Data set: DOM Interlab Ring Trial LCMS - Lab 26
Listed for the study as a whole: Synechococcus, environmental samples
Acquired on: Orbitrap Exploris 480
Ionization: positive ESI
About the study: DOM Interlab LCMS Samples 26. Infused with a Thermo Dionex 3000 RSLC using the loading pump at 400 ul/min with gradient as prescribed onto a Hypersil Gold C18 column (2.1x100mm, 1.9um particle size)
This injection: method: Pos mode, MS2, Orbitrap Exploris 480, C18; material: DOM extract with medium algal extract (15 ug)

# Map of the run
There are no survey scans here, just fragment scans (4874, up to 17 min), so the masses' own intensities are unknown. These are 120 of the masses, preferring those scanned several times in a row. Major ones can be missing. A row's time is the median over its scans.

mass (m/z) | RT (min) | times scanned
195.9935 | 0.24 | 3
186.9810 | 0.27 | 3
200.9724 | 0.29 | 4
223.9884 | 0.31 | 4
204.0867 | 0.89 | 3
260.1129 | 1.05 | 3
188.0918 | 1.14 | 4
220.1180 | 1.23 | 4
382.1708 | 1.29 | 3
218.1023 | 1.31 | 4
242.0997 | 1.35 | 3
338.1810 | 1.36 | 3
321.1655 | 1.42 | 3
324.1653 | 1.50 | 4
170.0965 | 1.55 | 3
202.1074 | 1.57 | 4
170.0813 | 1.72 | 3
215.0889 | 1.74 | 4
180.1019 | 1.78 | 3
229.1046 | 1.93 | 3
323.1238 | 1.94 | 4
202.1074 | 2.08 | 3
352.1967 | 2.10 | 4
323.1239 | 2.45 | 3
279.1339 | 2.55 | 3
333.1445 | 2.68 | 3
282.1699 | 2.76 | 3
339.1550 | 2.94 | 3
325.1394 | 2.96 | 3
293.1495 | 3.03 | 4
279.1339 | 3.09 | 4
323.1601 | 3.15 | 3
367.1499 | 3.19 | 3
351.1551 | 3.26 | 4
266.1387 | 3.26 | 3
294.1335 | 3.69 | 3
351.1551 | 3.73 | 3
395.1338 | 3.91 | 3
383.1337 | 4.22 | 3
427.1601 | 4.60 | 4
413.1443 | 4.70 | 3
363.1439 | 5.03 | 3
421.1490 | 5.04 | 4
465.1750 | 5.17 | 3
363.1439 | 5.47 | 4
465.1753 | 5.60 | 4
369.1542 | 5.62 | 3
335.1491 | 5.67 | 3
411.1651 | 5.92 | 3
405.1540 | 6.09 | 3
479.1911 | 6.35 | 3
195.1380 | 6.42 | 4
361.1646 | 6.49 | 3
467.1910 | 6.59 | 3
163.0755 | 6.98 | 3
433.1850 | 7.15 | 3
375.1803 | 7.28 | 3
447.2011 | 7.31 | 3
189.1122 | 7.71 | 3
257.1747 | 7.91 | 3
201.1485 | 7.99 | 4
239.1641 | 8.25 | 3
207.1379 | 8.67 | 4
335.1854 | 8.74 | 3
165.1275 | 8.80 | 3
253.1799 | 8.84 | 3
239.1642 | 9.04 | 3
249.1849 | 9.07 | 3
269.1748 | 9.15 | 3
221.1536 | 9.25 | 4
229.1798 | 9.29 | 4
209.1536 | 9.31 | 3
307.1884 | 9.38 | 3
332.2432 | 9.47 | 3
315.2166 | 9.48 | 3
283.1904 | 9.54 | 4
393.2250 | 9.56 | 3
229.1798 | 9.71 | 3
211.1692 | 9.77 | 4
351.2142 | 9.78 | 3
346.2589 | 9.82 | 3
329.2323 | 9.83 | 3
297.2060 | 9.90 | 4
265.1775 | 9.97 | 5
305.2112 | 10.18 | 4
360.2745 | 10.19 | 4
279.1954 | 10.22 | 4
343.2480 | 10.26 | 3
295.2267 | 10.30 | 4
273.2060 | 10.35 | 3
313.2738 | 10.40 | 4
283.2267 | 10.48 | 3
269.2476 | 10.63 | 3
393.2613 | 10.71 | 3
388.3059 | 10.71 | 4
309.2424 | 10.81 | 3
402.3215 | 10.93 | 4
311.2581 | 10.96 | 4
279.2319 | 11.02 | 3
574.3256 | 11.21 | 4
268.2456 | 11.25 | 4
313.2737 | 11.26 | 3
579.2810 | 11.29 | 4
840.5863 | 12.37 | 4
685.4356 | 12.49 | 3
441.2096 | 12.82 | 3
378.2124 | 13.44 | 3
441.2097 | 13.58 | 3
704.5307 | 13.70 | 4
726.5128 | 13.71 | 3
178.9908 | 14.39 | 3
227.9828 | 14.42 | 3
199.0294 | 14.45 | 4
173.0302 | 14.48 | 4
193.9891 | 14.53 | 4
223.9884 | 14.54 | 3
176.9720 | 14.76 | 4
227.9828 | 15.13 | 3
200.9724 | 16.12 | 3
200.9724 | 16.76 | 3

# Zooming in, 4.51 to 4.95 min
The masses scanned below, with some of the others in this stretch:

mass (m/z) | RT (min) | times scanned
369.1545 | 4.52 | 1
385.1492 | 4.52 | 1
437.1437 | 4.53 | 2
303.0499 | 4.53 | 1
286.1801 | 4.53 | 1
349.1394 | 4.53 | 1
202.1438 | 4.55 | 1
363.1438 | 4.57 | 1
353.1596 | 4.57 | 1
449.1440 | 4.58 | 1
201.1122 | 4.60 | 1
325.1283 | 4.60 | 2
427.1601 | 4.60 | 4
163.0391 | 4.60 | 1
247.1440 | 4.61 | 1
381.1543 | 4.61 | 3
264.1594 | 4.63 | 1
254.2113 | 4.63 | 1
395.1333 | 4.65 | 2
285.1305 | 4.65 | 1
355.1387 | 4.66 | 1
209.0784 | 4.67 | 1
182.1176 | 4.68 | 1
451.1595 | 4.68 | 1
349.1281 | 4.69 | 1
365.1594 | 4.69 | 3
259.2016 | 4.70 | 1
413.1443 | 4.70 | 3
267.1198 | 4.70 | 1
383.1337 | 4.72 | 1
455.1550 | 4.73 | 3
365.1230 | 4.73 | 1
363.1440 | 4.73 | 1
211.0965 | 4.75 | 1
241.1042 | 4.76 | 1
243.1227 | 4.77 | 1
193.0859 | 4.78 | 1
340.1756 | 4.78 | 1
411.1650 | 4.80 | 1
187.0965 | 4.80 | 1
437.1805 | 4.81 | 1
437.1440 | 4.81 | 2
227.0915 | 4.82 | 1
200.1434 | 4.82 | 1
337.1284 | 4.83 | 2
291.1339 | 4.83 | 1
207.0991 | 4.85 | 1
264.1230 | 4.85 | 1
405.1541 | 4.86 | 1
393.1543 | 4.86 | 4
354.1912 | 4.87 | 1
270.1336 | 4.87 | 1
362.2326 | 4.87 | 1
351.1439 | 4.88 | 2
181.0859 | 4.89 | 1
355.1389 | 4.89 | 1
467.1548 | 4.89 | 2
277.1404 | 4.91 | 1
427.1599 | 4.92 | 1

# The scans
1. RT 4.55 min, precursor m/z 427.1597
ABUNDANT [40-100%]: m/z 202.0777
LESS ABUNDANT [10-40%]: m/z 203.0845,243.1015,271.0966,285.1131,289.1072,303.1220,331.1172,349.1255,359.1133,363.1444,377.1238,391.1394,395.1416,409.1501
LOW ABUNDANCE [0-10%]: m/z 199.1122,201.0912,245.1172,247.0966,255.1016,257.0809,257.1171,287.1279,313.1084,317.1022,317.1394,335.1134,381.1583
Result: Ion formula C20H27O10+; adduct and structure open.
Peak assignments:
m/z 409.1501 C20H25O9+ (loss of H2O)
m/z 391.1394 C20H23O8+ (loss of 2 H2O)
m/z 377.1238 C19H21O8+
m/z 363.1444 C19H23O7+ (loss of CH2O2 + H2O)
m/z 359.1133 C19H19O7+
m/z 335.1134 C17H19O7+ (loss of C3H8O3)
m/z 331.1172 C18H19O6+
m/z 317.1022 C17H17O6+
m/z 303.1220 C17H19O5+
m/z 289.1072 C16H17O5+
m/z 287.1279 C17H19O4+
m/z 257.1171 C16H17O3+
m/z 247.0966 C14H15O4+
m/z 245.1172 C15H17O3+
m/z 243.1015 C15H15O3+
m/z 201.0912 C13H13O2+
m/z 199.1122 C14H15O+

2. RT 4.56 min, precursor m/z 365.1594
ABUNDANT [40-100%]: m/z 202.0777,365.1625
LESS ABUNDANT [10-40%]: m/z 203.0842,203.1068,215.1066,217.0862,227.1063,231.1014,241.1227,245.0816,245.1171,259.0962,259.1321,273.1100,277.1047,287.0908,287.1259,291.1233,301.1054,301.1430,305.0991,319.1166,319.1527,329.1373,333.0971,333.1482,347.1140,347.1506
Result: Likely formula C19H24O7 ([M+H]+, ion C19H25O7+).
Peak assignments:
m/z 365.1625 C19H25O7+ precursor
m/z 301.1430 C18H21O4+ (loss of CH2O2 + H2O)
m/z 291.1233 C16H19O5+ (loss of C3H6O2)
m/z 287.0908 C16H15O5+
m/z 259.1321 C16H19O3+
m/z 259.0962 C15H15O4+
m/z 245.1171 C15H17O3+
m/z 245.0816 C14H13O4+
m/z 241.1227 C16H17O2+
m/z 231.1014 C14H15O3+
m/z 227.1063 C15H15O2+
m/z 217.0862 C13H13O3+
m/z 215.1066 C14H15O2+
m/z 203.1068 C13H15O2+

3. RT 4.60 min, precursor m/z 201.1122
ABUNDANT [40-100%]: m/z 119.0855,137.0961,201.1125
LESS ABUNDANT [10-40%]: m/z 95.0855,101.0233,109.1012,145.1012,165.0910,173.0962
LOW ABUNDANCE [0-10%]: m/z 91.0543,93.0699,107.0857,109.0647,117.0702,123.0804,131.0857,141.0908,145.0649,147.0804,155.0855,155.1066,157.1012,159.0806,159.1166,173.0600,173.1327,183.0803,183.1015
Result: Ion formula C10H17O4+; adduct and structure open.
Peak assignments:
m/z 201.1125 C10H17O4+ precursor
m/z 183.1015 C10H15O3+ (loss of H2O)
m/z 165.0910 C10H13O2+ (loss of 2 H2O)
m/z 155.1066 C9H15O2+ (loss of CH2O2)
m/z 147.0804 C10H11O+ (loss of 3 H2O)
m/z 141.0908 C8H13O2+ (loss of C2H4O2)
m/z 137.0961 C9H13O+ (loss of CH2O2 + H2O)
m/z 123.0804 C8H11O+ (loss of C2H6O3)
m/z 119.0855 C9H11+
m/z 117.0702 C9H9+
m/z 109.1012 C8H13+ (loss of C2H4O4)
m/z 109.0647 C7H9O+ (loss of C3H8O3)
m/z 101.0233 C4H5O3+
m/z 95.0855 C7H11+
m/z 93.0699 C7H9+
m/z 91.0543 C7H7+

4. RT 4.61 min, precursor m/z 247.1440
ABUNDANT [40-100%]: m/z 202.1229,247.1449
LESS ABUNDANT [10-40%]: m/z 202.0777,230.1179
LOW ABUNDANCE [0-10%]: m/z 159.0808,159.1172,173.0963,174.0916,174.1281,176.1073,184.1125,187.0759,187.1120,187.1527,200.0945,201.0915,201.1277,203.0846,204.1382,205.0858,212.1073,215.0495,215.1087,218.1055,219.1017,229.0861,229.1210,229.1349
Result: Ion formula C14H19N2O2+; adduct and structure open.
Peak assignments:
m/z 247.1449 C14H19N2O2+ precursor
m/z 230.1179 C14H16NO2+ (loss of NH3)
m/z 212.1073 C14H14NO+ (loss of H2O + NH3)
m/z 202.1229 C13H16NO+ (loss of CH3NO)
m/z 201.0915 C13H13O2+ (loss of CH6N2)
m/z 187.1120 C13H15O+ (loss of CH4N2O)
m/z 187.0759 C12H11O2+ (loss of C2H8N2)
m/z 176.1073 C11H14NO+ (loss of C3H5NO)
m/z 174.1281 C12H16N+ (loss of C2H3NO2)
m/z 174.0916 C11H12NO+ (loss of C3H7NO)
m/z 173.0963 C12H13O+ (loss of C2H6N2O)
m/z 159.1172 C12H15+ (loss of C2H4N2O2)
m/z 159.0808 C11H11O+ (loss of C3H8N2O)

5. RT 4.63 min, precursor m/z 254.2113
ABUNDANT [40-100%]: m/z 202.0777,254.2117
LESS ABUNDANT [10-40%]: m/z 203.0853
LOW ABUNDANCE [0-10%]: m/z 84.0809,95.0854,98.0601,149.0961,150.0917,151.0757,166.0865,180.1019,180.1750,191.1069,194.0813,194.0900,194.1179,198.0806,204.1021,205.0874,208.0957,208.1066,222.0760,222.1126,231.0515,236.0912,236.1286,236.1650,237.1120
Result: Small ions: 84.0809 C5H10N+.

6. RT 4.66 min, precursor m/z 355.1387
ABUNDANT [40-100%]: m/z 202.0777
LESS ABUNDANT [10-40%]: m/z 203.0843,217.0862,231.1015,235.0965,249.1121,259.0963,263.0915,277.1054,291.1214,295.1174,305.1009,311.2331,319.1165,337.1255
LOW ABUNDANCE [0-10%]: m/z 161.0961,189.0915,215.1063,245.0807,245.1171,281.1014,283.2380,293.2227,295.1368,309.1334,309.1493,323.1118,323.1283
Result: Neutral losses: 2 H2O to 319.1165, C2H4O2 to 295.1174, CH2O2 + H2O to 291.1214. Candidate ion formulas, none certain: C17H23O8+ 0.83. Top candidate: [M+H]+ of C17H22O8. If C17H23O8+: assigned ions: 323.1118 C16H19O7+, 309.1334 C16H21O6+, 295.1174 C15H19O6+, 281.1014 C14H17O6+, 263.0915 C14H15O5+, 259.0963 C15H15O4+, 249.1121 C14H17O4+, 245.1171 C15H17O3+, 245.0807 C14H13O4+, 235.0965 C13H15O4+, 231.1015 C14H15O3+, 217.0862 C13H13O3+, 215.1063 C14H15O2+, 189.0915 C12H13O2+, 161.0961 C11H13O+.

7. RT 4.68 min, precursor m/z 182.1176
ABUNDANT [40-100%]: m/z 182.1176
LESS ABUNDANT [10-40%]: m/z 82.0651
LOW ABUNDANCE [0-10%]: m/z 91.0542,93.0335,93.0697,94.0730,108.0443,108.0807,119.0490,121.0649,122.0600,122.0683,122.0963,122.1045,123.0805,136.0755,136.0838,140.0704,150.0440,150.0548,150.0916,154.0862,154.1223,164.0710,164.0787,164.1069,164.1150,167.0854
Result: Likely formula C10H15NO2 ([M+H]+, ion C10H16NO2+).
Chance of each structure:
Methylecgonidine, COC(=O)C1=CCC2CCC1N2C as [M+H]+, p=10%
Eprenetapopt, COCC1(CO)C(=O)C2CCN1CC2 as [M+H-H2O]+, p=8%
something else, p=82%
Peak assignments:
m/z 182.1176 C10H16NO2+ precursor
m/z 164.1069 C10H14NO+ (loss of H2O)
m/z 154.1223 C9H16NO+ (loss of CO)
m/z 154.0862 C8H12NO2+ (loss of C2H4)
m/z 150.0916 C9H12NO+ (loss of CH4O)
m/z 140.0704 C7H10NO2+ (loss of C3H6)
m/z 136.0755 C8H10NO+ (loss of C2H6O)
m/z 123.0805 C8H11O+ (loss of C2H5NO)
m/z 122.0963 C8H12N+ (loss of C2H4O2)
m/z 122.0600 C7H8NO+ (loss of C3H8O)
m/z 121.0649 C8H9O+ (loss of C2H7NO)
m/z 119.0490 C8H7O+
m/z 108.0807 C7H10N+ (loss of C3H6O2)
m/z 108.0443 C6H6NO+ (loss of C4H10O)
m/z 93.0697 C7H9+ (loss of C3H7NO2)
m/z 93.0335 C6H5O+ (loss of C4H11NO)
m/z 91.0542 C7H7+ (loss of C3H9NO2)
m/z 82.0651 C5H8N+

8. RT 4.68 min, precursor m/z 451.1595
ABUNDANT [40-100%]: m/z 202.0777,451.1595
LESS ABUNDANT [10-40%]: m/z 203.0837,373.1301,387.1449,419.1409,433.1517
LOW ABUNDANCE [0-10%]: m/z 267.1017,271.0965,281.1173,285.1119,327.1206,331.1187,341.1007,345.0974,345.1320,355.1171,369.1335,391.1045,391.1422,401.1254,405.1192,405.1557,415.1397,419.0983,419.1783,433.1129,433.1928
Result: Ion formula C22H27O10+; adduct and structure open.

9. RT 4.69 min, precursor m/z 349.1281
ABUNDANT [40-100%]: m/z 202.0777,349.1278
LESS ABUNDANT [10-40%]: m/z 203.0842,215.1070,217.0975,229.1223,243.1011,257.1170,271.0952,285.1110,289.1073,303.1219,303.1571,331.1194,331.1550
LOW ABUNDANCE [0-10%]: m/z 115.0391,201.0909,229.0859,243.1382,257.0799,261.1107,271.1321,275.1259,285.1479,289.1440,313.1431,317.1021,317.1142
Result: Ion formula C18H21O7+; adduct and structure open.
Peak assignments:
m/z 349.1278 C18H21O7+ precursor
m/z 317.1021 C17H17O6+ (loss of CH4O)
m/z 303.1219 C17H19O5+ (loss of CH2O2)
m/z 289.1073 C16H17O5+ (loss of C2H4O2)
m/z 271.1321 C17H19O3+ (loss of CH2O4)
m/z 257.1170 C16H17O3+ (loss of C2H4O4)
m/z 257.0799 C15H13O4+ (loss of C3H8O3)
m/z 243.1382 C16H19O2+
m/z 243.1011 C15H15O3+
m/z 229.1223 C15H17O2+
m/z 229.0859 C14H13O3+
m/z 215.1070 C14H15O2+
m/z 201.0909 C13H13O2+
m/z 115.0391 C5H7O3+

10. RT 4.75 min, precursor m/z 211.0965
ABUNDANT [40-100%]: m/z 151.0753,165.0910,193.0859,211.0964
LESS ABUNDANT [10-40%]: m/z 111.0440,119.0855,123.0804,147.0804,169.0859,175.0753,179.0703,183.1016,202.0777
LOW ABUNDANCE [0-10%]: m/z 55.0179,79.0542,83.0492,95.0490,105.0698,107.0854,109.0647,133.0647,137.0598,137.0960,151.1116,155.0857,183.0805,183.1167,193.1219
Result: Ion formula C11H15O4+; adduct and structure open.
Peak assignments:
m/z 211.0964 C11H15O4+ precursor
m/z 193.0859 C11H13O3+ (loss of H2O)
m/z 183.1016 C10H15O3+ (loss of CO)
m/z 179.0703 C10H11O3+ (loss of CH4O)
m/z 175.0753 C11H11O2+ (loss of 2 H2O)
m/z 169.0859 C9H13O3+ (loss of C2H2O)
m/z 165.0910 C10H13O2+ (loss of CH2O2)
m/z 151.0753 C9H11O2+ (loss of C2H4O2)
m/z 147.0804 C10H11O+ (loss of CH2O2 + H2O)
m/z 137.0960 C9H13O+ (loss of C2H2O3)
m/z 133.0647 C9H9O+ (loss of C2H6O3)
m/z 123.0804 C8H11O+ (loss of C3H4O3)
m/z 119.0855 C9H11+ (loss of C2H4O4)
m/z 111.0440 C6H7O2+
m/z 109.0647 C7H9O+
m/z 105.0698 C8H9+
m/z 95.0490 C6H7O+
m/z 83.0492 C5H7O+
m/z 79.0542 C6H7+

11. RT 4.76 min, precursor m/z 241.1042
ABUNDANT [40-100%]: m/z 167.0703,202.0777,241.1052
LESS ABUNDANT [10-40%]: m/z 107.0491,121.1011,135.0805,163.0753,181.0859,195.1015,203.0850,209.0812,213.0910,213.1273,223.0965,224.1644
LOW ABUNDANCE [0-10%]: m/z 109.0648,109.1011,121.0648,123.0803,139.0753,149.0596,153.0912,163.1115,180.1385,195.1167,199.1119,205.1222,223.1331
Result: Tentative composition C10H18NaO5+. Another ion of the same compound would help confirm this.
Peak assignments:
m/z 241.1052 C10H18NaO5+ precursor
m/z 181.0859 C10H13O3+
m/z 167.0703 C9H11O3+
m/z 163.0753 C10H11O2+
m/z 153.0912 C9H13O2+
m/z 149.0596 C9H9O2+
m/z 139.0753 C8H11O2+
m/z 135.0805 C9H11O+
m/z 123.0803 C8H11O+
m/z 121.1011 C9H13+
m/z 121.0648 C8H9O+
m/z 109.1011 C8H13+
m/z 109.0648 C7H9O+
m/z 107.0491 C7H7O+

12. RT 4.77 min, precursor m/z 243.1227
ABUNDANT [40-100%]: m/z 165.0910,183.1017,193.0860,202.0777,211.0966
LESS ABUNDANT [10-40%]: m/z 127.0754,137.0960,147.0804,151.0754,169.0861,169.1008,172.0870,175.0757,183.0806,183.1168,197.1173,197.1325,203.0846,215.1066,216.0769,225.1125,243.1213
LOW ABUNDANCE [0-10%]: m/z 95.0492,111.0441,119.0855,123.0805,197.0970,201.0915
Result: Likely formula C12H18O5 ([M+H]+, ion C12H19O5+).
Peak assignments:
m/z 243.1213 C12H19O5+ precursor
m/z 225.1125 C12H17O4+ (loss of H2O)
m/z 211.0966 C11H15O4+ (loss of CH4O)
m/z 197.1173 C11H17O3+ (loss of CH2O2)
m/z 193.0860 C11H13O3+
m/z 183.1017 C10H15O3+ (loss of C2H4O2)
m/z 175.0757 C11H11O2+
m/z 169.0861 C9H13O3+ (loss of C3H6O2)
m/z 165.0910 C10H13O2+ (loss of C2H6O3)
m/z 151.0754 C9H11O2+ (loss of C3H8O3)
m/z 147.0804 C10H11O+
m/z 137.0960 C9H13O+
m/z 127.0754 C7H11O2+
m/z 123.0805 C8H11O+
m/z 119.0855 C9H11+
m/z 111.0441 C6H7O2+
m/z 95.0492 C6H7O+

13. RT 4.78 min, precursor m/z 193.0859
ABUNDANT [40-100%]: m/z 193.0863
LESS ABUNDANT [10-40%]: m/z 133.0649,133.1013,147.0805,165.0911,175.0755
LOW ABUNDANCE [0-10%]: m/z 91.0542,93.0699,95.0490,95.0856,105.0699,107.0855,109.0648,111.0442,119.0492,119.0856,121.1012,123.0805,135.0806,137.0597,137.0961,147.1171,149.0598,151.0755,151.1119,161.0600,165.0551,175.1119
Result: Ion formula C11H13O3+; adduct and structure open.
Peak assignments:
m/z 193.0863 C11H13O3+ precursor
m/z 175.0755 C11H11O2+ (loss of H2O)
m/z 165.0911 C10H13O2+ (loss of CO)
m/z 165.0551 C9H9O3+ (loss of C2H4)
m/z 161.0600 C10H9O2+ (loss of CH4O)
m/z 151.0755 C9H11O2+ (loss of C2H2O)
m/z 149.0598 C9H9O2+ (loss of C2H4O)
m/z 147.0805 C10H11O+ (loss of CH2O2)
m/z 137.0961 C9H13O+ (loss of C2O2)
m/z 137.0597 C8H9O2+ (loss of C3H4O)
m/z 135.0806 C9H11O+ (loss of C2H2O2)
m/z 133.0649 C9H9O+ (loss of C2H4O2)
m/z 123.0805 C8H11O+ (loss of C3H2O2)
m/z 121.1012 C9H13+ (loss of C2O3)
m/z 119.0856 C9H11+ (loss of C2H2O3)
m/z 119.0492 C8H7O+ (loss of C3H6O2)
m/z 111.0442 C6H7O2+ (loss of C5H6O)
m/z 109.0648 C7H9O+ (loss of C4H4O2)
m/z 107.0855 C8H11+ (loss of C3H2O3)
m/z 105.0699 C8H9+ (loss of C3H4O3)
m/z 95.0856 C7H11+ (loss of C4H2O3)
m/z 95.0490 C6H7O+ (loss of C5H6O2)
m/z 93.0699 C7H9+
m/z 91.0542 C7H7+

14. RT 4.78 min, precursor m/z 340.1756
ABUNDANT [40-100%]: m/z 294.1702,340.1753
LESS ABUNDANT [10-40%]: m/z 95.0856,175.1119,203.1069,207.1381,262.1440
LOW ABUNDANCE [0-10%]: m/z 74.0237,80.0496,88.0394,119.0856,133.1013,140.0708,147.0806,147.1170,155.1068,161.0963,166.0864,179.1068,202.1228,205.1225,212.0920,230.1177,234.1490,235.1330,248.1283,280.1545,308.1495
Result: Likely formula C17H25NO6 ([M+H]+, ion C17H26NO6+). Class: Carboxylic acids and derivatives.
Peak assignments:
m/z 340.1753 C17H26NO6+ precursor
m/z 308.1495 C16H22NO5+ (loss of CH4O)
m/z 294.1702 C16H24NO4+ (loss of CH2O2)
m/z 280.1545 C15H22NO4+ (loss of C2H4O2)
m/z 262.1440 C15H20NO3+ (loss of C2H6O3)
m/z 248.1283 C14H18NO3+ (loss of C3H8O3)
m/z 235.1330 C14H19O3+
m/z 234.1490 C14H20NO2+
m/z 230.1177 C14H16NO2+
m/z 212.0920 C10H14NO4+
m/z 207.1381 C13H19O2+
m/z 205.1225 C13H17O2+
m/z 203.1069 C13H15O2+
m/z 202.1228 C13H16NO+
m/z 179.1068 C11H15O2+
m/z 175.1119 C12H15O+
m/z 166.0864 C9H12NO2+
m/z 161.0963 C11H13O+
m/z 155.1068 C9H15O2+
m/z 147.1170 C11H15+
m/z 147.0806 C10H11O+
m/z 140.0708 C7H10NO2+
m/z 133.1013 C10H13+
m/z 119.0856 C9H11+
m/z 95.0856 C7H11+
m/z 88.0394 C3H6NO2+
m/z 80.0496 C5H6N+
m/z 74.0237 C2H4NO2+

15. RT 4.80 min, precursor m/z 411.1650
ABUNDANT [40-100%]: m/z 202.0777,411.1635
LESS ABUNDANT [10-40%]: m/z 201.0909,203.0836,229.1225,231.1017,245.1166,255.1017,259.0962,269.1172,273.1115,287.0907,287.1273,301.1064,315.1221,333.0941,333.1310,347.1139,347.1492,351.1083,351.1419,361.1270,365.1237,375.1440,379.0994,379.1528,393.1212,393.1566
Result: Likely formula C20H26O9 ([M+H]+, ion C20H27O9+).
Peak assignments:
m/z 411.1635 C20H27O9+ precursor
m/z 375.1440 C20H23O7+ (loss of 2 H2O)
m/z 365.1237 C18H21O8+ (loss of C2H6O)
m/z 351.1083 C17H19O8+ (loss of C3H8O)
m/z 347.1492 C19H23O6+ (loss of CH2O2 + H2O)
m/z 315.1221 C18H19O5+
m/z 301.1064 C17H17O5+
m/z 287.1273 C17H19O4+
m/z 273.1115 C16H17O4+
m/z 269.1172 C17H17O3+
m/z 259.0962 C15H15O4+
m/z 245.1166 C15H17O3+
m/z 231.1017 C14H15O3+
m/z 229.1225 C15H17O2+
m/z 201.0909 C13H13O2+

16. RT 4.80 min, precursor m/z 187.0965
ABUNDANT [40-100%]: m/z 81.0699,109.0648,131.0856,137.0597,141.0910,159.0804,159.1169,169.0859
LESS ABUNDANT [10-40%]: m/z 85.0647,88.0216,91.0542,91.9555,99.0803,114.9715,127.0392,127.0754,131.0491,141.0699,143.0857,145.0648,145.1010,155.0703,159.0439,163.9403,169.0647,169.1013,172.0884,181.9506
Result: Likely formula C9H14O4 ([M+H]+, ion C9H15O4+).
Peak assignments:
m/z 169.0859 C9H13O3+ (loss of H2O)
m/z 155.0703 C8H11O3+ (loss of CH4O)
m/z 141.0910 C8H13O2+ (loss of CH2O2)
m/z 137.0597 C8H9O2+
m/z 127.0754 C7H11O2+ (loss of C2H4O2)
m/z 127.0392 C6H7O3+ (loss of C3H8O)
m/z 109.0648 C7H9O+ (loss of C2H6O3)
m/z 99.0803 C6H11O+ (loss of C3H4O3)
m/z 91.0542 C7H7+
m/z 85.0647 C5H9O+
m/z 81.0699 C6H9+

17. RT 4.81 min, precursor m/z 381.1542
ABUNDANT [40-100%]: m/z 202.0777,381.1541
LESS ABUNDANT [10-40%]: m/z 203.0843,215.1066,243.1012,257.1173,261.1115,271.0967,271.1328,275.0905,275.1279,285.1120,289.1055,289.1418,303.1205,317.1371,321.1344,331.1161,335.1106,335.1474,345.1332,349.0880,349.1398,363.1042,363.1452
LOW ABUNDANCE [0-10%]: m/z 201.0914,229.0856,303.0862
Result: Likely formula C19H24O8 ([M+H]+, ion C19H25O8+).
Peak assignments:
m/z 381.1541 C19H25O8+ precursor
m/z 345.1332 C19H21O6+ (loss of 2 H2O)
m/z 303.0862 C16H15O6+
m/z 285.1120 C17H17O4+
m/z 275.1279 C16H19O4+
m/z 275.0905 C15H15O5+
m/z 271.1328 C17H19O3+
m/z 271.0967 C16H15O4+
m/z 261.1115 C15H17O4+
m/z 257.1173 C16H17O3+
m/z 243.1012 C15H15O3+
m/z 229.0856 C14H13O3+
m/z 215.1066 C14H15O2+
m/z 201.0914 C13H13O2+

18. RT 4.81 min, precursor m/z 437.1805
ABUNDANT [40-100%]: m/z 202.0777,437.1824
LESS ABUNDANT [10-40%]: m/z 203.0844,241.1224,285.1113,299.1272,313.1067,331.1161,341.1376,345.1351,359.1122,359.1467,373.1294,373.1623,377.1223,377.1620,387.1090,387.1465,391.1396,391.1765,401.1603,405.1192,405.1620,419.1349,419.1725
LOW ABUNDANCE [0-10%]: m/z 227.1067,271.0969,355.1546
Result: Ion formula C22H29O9+; adduct and structure open.
Peak assignments:
m/z 437.1824 C22H29O9+ precursor
m/z 401.1603 C22H25O7+ (loss of 2 H2O)
m/z 391.1396 C20H23O8+ (loss of C2H6O)
m/z 377.1223 C19H21O8+ (loss of C3H8O)
m/z 359.1122 C19H19O7+
m/z 355.1546 C21H23O5+
m/z 341.1376 C20H21O5+
m/z 299.1272 C18H19O4+
m/z 285.1113 C17H17O4+
m/z 271.0969 C16H15O4+
m/z 241.1224 C16H17O2+
m/z 227.1067 C15H15O2+

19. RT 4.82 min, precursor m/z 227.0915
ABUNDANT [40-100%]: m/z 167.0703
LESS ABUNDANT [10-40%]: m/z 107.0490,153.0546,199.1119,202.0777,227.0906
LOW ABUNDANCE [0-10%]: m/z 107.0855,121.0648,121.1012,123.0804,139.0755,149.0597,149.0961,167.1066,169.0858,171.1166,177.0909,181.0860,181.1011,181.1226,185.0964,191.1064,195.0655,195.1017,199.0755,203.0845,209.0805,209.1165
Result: Likely formula C11H14O5 ([M+H]+, ion C11H15O5+).
Peak assignments:
m/z 227.0906 C11H15O5+ precursor
m/z 209.0805 C11H13O4+ (loss of H2O)
m/z 195.0655 C10H11O4+ (loss of CH4O)
m/z 181.0860 C10H13O3+ (loss of CH2O2)
m/z 169.0858 C9H13O3+ (loss of C2H2O2)
m/z 167.0703 C9H11O3+ (loss of C2H4O2)
m/z 153.0546 C8H9O3+ (loss of C3H6O2)
m/z 149.0961 C10H13O+ (loss of CH2O4)
m/z 149.0597 C9H9O2+ (loss of C2H6O3)
m/z 139.0755 C8H11O2+ (loss of C3H4O3)
m/z 123.0804 C8H11O+
m/z 121.1012 C9H13+
m/z 121.0648 C8H9O+
m/z 107.0855 C8H11+
m/z 107.0490 C7H7O+

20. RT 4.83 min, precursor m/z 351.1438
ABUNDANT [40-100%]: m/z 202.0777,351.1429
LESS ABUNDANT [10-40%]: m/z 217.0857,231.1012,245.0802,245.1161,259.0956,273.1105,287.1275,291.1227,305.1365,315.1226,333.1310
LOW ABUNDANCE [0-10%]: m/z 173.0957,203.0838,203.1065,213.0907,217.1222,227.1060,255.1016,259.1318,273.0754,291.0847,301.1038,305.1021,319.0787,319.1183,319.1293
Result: Ion formula C18H23O7+; adduct and structure open.
Peak assignments:
m/z 351.1429 C18H23O7+ precursor
m/z 319.1183 C17H19O6+ (loss of CH4O)
m/z 315.1226 C18H19O5+ (loss of 2 H2O)
m/z 305.1021 C16H17O6+ (loss of C2H6O)
m/z 291.1227 C16H19O5+ (loss of C2H4O2)
m/z 287.1275 C17H19O4+ (loss of CH2O2 + H2O)
m/z 273.0754 C15H13O5+
m/z 259.0956 C15H15O4+ (loss of C3H8O3)
m/z 255.1016 C16H15O3+
m/z 245.0802 C14H13O4+
m/z 231.1012 C14H15O3+
m/z 227.1060 C15H15O2+
m/z 217.1222 C14H17O2+
m/z 217.0857 C13H13O3+
m/z 213.0907 C14H13O2+
m/z 203.1065 C13H15O2+
m/z 173.0957 C12H13O+

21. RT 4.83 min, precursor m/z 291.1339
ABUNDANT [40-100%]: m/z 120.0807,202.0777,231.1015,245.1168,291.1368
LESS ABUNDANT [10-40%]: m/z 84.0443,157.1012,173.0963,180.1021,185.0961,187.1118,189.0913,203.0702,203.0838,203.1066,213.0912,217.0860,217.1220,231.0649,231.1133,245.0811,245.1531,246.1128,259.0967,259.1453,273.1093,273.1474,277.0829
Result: Ion formula C15H19N2O4+; adduct and structure open.
Chance of each structure for C15H20N2O5 [M+H-H2O]+:
COC(=O)C(Cc1ccccc1)NC(=O)C(N)CCC(=O)O, p=14%
something else, p=86%
Peak assignments:
m/z 291.1368 C15H19N2O4+ precursor
m/z 246.1128 C14H16NO3+ (loss of CH3NO)
m/z 245.0811 C14H13O4+ (loss of CH6N2)
m/z 231.1133 C13H15N2O2+ (loss of C2H4O2)
m/z 231.1015 C14H15O3+ (loss of CH4N2O)
m/z 231.0649 C13H11O4+ (loss of C2H8N2)
m/z 217.1220 C14H17O2+ (loss of CH2N2O2)
m/z 217.0860 C13H13O3+ (loss of C2H6N2O)
m/z 213.0912 C14H13O2+ (loss of CH6N2O2)
m/z 203.1066 C13H15O2+ (loss of C2H4N2O2)
m/z 189.0913 C12H13O2+
m/z 187.1118 C13H15O+
m/z 185.0961 C13H13O+
m/z 180.1021 C10H14NO2+
m/z 173.0963 C12H13O+
m/z 157.1012 C12H13+
m/z 120.0807 C8H10N+
m/z 84.0443 C4H6NO+

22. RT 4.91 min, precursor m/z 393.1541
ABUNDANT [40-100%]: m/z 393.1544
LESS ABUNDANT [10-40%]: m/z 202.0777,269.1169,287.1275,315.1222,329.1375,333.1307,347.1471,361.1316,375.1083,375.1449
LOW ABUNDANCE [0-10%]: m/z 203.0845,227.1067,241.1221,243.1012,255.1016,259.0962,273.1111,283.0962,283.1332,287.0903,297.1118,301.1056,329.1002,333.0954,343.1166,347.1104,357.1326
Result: Likely formula C20H24O8 ([M+H]+, ion C20H25O8+).
Peak assignments:
m/z 393.1544 C20H25O8+ precursor
m/z 357.1326 C20H21O6+ (loss of 2 H2O)
m/z 343.1166 C19H19O6+
m/z 329.1375 C19H21O5+ (loss of CH2O2 + H2O)
m/z 315.1222 C18H19O5+ (loss of C2H6O3)
m/z 297.1118 C18H17O4+
m/z 287.1275 C17H19O4+
m/z 283.1332 C18H19O3+
m/z 283.0962 C17H15O4+
m/z 269.1169 C17H17O3+
m/z 259.0962 C15H15O4+
m/z 255.1016 C16H15O3+
m/z 243.1012 C15H15O3+
m/z 241.1221 C16H17O2+
m/z 227.1067 C15H15O2+

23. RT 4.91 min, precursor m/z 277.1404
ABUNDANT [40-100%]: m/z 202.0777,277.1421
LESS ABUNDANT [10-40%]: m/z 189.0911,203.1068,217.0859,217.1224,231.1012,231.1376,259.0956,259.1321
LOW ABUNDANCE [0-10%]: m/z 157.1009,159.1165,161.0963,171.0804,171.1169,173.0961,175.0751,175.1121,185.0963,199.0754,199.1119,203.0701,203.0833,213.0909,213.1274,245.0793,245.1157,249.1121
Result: No confident match or formula.

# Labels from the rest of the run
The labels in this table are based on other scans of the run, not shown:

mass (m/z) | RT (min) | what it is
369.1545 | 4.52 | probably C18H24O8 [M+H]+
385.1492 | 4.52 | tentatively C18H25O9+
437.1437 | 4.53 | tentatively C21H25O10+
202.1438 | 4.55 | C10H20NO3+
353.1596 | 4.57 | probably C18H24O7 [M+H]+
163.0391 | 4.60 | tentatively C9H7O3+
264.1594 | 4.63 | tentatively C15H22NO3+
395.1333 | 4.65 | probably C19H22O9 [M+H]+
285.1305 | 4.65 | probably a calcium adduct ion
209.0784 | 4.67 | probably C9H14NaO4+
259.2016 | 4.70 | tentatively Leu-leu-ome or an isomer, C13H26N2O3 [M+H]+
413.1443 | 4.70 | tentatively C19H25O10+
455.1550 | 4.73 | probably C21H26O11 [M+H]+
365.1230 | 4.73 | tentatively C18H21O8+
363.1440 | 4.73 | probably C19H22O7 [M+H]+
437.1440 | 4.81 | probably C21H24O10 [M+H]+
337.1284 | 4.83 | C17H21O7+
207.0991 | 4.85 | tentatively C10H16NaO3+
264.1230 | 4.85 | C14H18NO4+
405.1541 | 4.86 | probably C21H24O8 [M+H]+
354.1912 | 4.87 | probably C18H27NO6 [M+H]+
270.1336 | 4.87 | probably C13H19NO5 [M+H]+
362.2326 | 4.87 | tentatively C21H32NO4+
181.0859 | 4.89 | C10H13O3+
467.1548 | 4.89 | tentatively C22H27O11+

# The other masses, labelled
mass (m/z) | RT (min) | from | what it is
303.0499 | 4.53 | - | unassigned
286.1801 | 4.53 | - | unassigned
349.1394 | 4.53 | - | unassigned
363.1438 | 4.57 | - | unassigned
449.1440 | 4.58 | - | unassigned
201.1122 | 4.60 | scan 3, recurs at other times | C10H17O4+ (perhaps background, or a peak's tail)
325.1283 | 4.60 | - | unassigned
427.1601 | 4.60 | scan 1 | C20H27O10+
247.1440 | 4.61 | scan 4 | C14H19N2O2+
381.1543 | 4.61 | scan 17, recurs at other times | probably C19H24O8 [M+H]+ (perhaps background, or a peak's tail)
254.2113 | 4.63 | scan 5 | unassigned
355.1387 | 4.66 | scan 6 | unassigned
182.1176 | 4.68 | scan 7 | probably C10H15NO2 [M+H]+
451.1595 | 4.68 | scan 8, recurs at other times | probably C22H27O10+ (perhaps background, or a peak's tail)
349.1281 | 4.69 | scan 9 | C18H21O7+
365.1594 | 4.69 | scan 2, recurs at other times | probably C19H24O7 [M+H]+ (perhaps background, or a peak's tail)
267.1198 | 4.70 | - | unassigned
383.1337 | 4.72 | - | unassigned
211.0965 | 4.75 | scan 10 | C11H15O4+
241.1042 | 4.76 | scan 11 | tentatively C10H18NaO5+
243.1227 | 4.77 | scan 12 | probably C12H18O5 [M+H]+
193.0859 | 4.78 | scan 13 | C11H13O3+
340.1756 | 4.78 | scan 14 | probably C17H25NO6 [M+H]+
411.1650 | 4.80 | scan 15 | probably C20H26O9 [M+H]+
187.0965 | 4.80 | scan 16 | probably C9H14O4 [M+H]+
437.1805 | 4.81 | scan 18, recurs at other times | C22H29O9+ (perhaps background, or a peak's tail)
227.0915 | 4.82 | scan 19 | probably C11H14O5 [M+H]+
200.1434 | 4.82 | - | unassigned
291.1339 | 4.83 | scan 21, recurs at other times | C15H19N2O4+ (perhaps background, or a peak's tail)
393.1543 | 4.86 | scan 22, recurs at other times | probably C20H24O8 [M+H]+ (perhaps background, or a peak's tail)
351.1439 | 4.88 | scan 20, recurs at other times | C18H23O7+ (perhaps background, or a peak's tail)
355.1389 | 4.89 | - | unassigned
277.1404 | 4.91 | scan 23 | unassigned
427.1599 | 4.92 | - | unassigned